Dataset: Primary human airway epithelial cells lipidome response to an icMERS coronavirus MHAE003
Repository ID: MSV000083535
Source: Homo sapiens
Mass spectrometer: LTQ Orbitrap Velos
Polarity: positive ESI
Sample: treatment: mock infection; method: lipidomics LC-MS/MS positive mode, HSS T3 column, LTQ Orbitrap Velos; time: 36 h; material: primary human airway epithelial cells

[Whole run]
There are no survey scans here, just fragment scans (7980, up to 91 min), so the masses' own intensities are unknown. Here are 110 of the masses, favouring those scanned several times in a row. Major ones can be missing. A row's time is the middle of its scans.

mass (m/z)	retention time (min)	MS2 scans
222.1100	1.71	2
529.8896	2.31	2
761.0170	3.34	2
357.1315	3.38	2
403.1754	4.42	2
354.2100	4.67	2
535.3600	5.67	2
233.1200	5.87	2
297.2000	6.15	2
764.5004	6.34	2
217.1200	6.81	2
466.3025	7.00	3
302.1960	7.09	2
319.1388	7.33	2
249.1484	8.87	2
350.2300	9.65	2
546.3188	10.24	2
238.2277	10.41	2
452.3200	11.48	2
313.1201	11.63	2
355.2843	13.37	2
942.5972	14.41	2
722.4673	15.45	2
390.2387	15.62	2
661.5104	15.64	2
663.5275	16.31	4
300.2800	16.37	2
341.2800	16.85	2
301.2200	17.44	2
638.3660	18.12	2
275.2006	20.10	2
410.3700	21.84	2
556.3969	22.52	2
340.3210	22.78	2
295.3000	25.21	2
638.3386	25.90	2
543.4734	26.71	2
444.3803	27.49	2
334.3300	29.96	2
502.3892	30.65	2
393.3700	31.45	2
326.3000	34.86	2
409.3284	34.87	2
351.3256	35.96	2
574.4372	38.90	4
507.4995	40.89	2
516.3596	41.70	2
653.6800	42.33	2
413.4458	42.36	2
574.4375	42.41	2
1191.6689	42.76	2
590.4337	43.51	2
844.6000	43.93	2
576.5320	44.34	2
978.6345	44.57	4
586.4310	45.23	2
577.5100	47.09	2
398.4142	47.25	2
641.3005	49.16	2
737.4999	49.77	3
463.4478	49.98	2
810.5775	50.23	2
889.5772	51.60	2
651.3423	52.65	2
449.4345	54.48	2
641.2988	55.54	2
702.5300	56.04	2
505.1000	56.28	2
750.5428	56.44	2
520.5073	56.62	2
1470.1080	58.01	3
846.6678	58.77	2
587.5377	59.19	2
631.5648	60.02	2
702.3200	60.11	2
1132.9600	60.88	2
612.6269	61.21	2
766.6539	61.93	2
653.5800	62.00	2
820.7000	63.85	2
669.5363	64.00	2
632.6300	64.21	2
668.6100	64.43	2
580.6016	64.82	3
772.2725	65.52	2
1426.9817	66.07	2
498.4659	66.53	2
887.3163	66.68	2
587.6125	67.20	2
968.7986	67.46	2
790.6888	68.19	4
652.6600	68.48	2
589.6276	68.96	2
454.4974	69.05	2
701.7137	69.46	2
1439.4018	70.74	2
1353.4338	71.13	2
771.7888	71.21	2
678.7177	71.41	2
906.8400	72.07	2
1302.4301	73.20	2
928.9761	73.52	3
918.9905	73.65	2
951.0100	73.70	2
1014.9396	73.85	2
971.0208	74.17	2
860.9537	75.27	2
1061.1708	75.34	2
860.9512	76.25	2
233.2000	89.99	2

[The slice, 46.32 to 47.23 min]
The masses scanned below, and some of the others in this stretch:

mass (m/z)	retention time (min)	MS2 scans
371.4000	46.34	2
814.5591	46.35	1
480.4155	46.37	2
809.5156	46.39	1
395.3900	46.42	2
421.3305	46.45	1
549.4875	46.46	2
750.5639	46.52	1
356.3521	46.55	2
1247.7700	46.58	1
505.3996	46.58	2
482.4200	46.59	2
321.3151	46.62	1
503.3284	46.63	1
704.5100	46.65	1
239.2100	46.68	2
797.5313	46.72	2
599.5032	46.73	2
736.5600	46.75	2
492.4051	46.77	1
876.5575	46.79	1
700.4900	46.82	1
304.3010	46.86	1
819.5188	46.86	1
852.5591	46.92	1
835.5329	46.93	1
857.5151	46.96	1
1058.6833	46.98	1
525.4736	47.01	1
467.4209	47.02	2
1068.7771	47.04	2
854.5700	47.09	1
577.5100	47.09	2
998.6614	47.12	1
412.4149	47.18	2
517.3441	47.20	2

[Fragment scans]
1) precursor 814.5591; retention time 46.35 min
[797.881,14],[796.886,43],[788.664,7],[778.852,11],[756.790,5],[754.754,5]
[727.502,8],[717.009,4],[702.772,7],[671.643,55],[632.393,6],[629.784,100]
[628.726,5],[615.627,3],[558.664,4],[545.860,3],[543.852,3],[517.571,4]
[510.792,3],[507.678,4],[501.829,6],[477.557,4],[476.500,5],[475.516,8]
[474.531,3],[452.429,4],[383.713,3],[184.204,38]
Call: Best ion formula, uncertain: C42H82NNaO10P+. This scan alone may not settle the call. Much of the strong signal is not assigned to this ion.

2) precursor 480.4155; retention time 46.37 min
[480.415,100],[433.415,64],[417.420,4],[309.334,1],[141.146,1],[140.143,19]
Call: Low-mass fragments fit 140.143 C9H18N+. Ranked ion formulas (unconfirmed): C28H54N3O3+, score 0.59. Top candidate: [M+H]+ of C28H53N3O3.

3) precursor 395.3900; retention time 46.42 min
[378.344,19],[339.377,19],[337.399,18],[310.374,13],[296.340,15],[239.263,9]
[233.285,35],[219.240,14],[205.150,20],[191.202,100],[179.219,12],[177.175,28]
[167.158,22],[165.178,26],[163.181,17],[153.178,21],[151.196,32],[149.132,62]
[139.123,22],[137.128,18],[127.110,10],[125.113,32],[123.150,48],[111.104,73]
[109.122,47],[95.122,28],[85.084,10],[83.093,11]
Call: Ion formula C26H51O2+; adduct and structure open. This scan alone may not settle the call. Much of the strong signal is not assigned to this ion.

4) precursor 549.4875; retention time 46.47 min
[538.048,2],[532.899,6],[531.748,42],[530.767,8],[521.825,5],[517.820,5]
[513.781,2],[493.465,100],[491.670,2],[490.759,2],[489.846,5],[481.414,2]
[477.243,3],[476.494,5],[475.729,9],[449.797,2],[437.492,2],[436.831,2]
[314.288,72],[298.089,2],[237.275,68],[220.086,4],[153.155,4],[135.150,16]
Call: Ion formula C35H65O4+; adduct and structure open. This scan alone may not settle the call.

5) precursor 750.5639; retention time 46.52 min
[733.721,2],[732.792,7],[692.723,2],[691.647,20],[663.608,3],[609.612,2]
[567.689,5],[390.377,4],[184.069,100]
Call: Best ion formula, uncertain: C40H81NO9P+. Much of the strong signal is not assigned to this ion.

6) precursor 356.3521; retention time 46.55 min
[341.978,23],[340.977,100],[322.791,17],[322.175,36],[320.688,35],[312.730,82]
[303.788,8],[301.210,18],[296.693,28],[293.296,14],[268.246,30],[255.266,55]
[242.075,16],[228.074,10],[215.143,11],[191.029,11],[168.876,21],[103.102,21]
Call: Best ion formula, uncertain: C22H46NO2+. Much of the strong signal is not assigned to this ion.

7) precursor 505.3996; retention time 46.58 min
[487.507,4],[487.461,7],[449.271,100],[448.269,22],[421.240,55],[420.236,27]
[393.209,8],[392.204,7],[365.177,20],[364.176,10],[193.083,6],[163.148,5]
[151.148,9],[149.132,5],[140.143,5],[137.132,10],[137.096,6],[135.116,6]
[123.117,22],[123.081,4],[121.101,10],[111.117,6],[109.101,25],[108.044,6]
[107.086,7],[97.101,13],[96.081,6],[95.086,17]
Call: Low-mass fragments fit 151.148 C11H19+, 149.132 C11H17+, 137.132 C10H17+, 135.116 C10H15+, 123.117 C9H15+, 121.101 C9H13+, 111.117 C8H15+, 109.101 C8H13+, 107.086 C8H11+, 97.101 C7H13+, 96.081 C6H10N+, 95.086 C7H11+.

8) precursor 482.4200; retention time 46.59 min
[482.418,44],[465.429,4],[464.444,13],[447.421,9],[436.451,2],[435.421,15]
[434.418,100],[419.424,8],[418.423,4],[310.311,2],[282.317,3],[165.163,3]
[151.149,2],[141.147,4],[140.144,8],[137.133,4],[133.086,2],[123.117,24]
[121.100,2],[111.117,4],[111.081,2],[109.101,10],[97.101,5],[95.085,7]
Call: Precursor loses CH4S to 434.418. Low-mass fragments fit 140.144 C9H18N+, 123.117 C9H15+, 109.101 C8H13+, 97.101 C7H13+, 95.085 C7H11+.

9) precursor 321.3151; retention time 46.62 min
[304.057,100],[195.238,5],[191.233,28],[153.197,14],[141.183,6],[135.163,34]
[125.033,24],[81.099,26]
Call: Ion formula C22H41O+; adduct and structure open. This scan alone may not settle the call. Much of the strong signal is not assigned to this ion.

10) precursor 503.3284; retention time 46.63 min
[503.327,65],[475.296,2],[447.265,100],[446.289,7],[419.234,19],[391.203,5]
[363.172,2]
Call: Precursor loses C4H8 to 447.265. Ranked ion formulas (unconfirmed): C29H47N2O3S+, score 0.16.

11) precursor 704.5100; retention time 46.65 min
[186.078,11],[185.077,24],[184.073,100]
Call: Ranked ion formulas (unconfirmed): C33H76N3O8P2+, score 0.21.

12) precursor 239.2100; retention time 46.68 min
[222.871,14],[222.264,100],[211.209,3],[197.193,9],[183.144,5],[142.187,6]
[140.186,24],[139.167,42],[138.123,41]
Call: Ion formula C14H27N2O+; adduct and structure open. This scan alone may not settle the call. Much of the strong signal is not assigned to this ion.

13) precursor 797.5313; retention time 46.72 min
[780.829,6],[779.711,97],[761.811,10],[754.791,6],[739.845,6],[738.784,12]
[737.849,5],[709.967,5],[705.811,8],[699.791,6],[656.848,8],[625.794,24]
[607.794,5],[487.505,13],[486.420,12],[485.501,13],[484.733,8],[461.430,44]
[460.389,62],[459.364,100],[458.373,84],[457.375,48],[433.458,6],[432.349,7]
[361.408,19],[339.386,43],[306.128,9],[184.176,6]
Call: Best ion formula, uncertain: C44H78O10P+. This ion alone may not settle the call.

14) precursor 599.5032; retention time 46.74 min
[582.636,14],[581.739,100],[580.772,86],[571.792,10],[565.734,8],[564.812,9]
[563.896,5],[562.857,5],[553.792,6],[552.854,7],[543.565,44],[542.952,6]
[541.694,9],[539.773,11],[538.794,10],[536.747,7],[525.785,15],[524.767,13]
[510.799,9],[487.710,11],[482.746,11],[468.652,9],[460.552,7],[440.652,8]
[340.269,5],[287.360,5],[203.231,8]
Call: Reads as inorganic or metal-containing ion. Estimated probability 0.65.

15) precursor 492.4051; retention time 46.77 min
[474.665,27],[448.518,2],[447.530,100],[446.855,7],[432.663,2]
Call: Best ion formula, uncertain: C30H54NO4+. This scan alone may not settle the call. Much of the strong signal is not assigned to this ion.

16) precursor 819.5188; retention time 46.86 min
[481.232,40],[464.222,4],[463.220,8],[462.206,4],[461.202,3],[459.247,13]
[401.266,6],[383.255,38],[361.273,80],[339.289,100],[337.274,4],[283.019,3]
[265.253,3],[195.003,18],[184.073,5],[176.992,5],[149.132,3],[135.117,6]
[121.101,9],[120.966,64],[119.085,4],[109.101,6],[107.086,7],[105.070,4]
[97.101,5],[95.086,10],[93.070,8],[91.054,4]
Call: Best ion formula, uncertain: C44H77NaO10P+. Estimated probability 0.73.
Peaks: 481.232 C23H39NaO7P+; 463.220 C23H37NaO6P+; 459.247 C21H41NaO7P+; 339.289 C21H39O3+; 195.003 C3H9NaO6P+; 176.992 C3H7NaO5P+; 135.117 C10H15+; 121.101 C9H13+; 119.085 C9H11+; 109.101 C8H13+; 107.086 C8H11+; 97.101 C7H13+; 95.086 C7H11+; 93.070 C7H9+

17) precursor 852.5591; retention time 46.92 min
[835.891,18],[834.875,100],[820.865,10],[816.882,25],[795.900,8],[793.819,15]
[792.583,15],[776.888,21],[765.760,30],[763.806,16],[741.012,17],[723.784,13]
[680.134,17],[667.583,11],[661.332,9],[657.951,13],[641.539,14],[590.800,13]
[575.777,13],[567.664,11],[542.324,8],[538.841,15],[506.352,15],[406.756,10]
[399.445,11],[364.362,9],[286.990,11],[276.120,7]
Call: Best ion formula, uncertain: C43H83NO13P+. This ion alone may not settle the call. Much of the strong signal is not assigned to this ion.

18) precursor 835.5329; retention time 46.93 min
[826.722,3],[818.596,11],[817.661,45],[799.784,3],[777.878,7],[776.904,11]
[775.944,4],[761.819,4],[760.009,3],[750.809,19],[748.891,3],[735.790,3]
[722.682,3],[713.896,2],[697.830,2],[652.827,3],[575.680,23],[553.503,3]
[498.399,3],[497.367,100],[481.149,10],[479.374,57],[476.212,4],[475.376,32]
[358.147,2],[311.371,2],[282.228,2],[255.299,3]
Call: Best ion formula, uncertain: C48H76NaO10+. Estimated probability 0.57.
Peaks: 497.367 C25H53O9+; 481.149 C24H26NaO9+; 479.374 C29H51O5+

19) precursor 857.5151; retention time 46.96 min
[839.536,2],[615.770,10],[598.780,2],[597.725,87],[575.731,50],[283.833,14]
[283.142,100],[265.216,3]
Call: Best ion formula, uncertain: C43H79NaO13P+. This scan alone may not settle the call. Much of the strong signal is not assigned to this ion.

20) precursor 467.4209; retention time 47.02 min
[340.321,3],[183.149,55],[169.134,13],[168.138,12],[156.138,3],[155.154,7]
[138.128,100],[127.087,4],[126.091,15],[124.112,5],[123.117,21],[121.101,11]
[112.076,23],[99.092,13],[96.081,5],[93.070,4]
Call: Likely formula C28H54N2O3 ([M+H]+, ion C28H55N2O3+). Estimated probability 0.86. Likely class: Fatty Acyls.
Peaks: 183.149 C10H19N2O+; 169.134 C9H17N2O+; 168.138 C10H18NO+; 155.154 C9H19N2+; 138.128 C9H16N+; 126.091 C7H12NO+; 124.112 C8H14N+; 123.117 C9H15+; 121.101 C9H13+; 112.076 C6H10NO+; 99.092 C5H11N2+; 96.081 C6H10N+

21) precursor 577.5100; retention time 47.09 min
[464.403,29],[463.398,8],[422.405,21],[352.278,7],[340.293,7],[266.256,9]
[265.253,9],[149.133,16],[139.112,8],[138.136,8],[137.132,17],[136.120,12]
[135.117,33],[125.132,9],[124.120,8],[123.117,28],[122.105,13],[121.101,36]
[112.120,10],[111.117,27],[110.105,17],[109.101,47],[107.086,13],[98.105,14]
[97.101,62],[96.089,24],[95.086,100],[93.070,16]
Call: Low-mass fragments fit 149.133 C11H17+, 137.132 C10H17+, 135.117 C10H15+, 125.132 C9H17+, 123.117 C9H15+, 121.101 C9H13+, 111.117 C8H15+, 109.101 C8H13+, 107.086 C8H11+, 97.101 C7H13+, 95.086 C7H11+, 93.070 C7H9+.

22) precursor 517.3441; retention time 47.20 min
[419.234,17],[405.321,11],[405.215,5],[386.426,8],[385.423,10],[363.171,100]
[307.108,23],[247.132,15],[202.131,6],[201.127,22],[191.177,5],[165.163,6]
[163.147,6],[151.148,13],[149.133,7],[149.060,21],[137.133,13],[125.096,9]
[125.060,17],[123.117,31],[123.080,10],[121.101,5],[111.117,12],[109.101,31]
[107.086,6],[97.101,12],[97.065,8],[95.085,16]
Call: Low-mass fragments fit 165.163 C12H21+, 163.147 C12H19+, 151.148 C11H19+, 149.133 C11H17+, 137.133 C10H17+, 123.117 C9H15+, 121.101 C9H13+, 111.117 C8H15+, 109.101 C8H13+, 107.086 C8H11+, 97.101 C7H13+, 97.065 C6H9O+, 95.085 C7H11+. Ranked ion formulas (unconfirmed): C31H50O4P+, score 0.12.

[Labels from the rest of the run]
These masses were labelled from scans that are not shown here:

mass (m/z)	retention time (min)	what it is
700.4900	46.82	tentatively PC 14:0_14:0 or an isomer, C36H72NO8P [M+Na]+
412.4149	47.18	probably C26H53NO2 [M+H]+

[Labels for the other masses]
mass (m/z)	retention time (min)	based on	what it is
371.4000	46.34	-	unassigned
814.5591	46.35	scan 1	tentatively C42H82NNaO10P+ (the spectrum may be mixed)
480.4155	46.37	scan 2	unassigned
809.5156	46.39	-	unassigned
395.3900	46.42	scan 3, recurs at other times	probably C26H51O2+ (the spectrum may be mixed) (perhaps background, or a peak's tail)
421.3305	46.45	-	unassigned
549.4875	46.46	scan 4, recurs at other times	probably C35H65O4+ (perhaps background, or a peak's tail)
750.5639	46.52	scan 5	tentatively C40H81NO9P+ (the spectrum may be mixed)
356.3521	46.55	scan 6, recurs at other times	tentatively C22H46NO2+ (the spectrum may be mixed) (perhaps background, or a peak's tail)
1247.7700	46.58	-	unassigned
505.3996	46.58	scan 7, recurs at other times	unassigned (perhaps background, or a peak's tail)
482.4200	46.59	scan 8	unassigned
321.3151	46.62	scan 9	probably C22H41O+ (the spectrum may be mixed)
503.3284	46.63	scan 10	unassigned
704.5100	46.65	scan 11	unassigned
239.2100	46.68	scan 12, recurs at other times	probably C14H27N2O+ (the spectrum may be mixed) (perhaps background, or a peak's tail)
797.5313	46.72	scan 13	tentatively C44H78O10P+
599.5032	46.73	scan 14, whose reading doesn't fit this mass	unassigned
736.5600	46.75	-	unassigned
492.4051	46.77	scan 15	tentatively C30H54NO4+ (the spectrum may be mixed)
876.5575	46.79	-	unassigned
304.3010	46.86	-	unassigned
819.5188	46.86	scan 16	tentatively C44H77NaO10P+
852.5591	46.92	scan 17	tentatively C43H83NO13P+ (the spectrum may be mixed)
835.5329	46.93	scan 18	tentatively C48H76NaO10+
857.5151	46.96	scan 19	tentatively C43H79NaO13P+ (the spectrum may be mixed)
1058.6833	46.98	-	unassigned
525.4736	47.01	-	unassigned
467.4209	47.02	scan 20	probably C28H54N2O3 [M+H]+
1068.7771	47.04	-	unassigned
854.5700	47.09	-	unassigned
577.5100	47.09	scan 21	unassigned
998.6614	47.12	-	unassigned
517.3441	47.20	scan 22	unassigned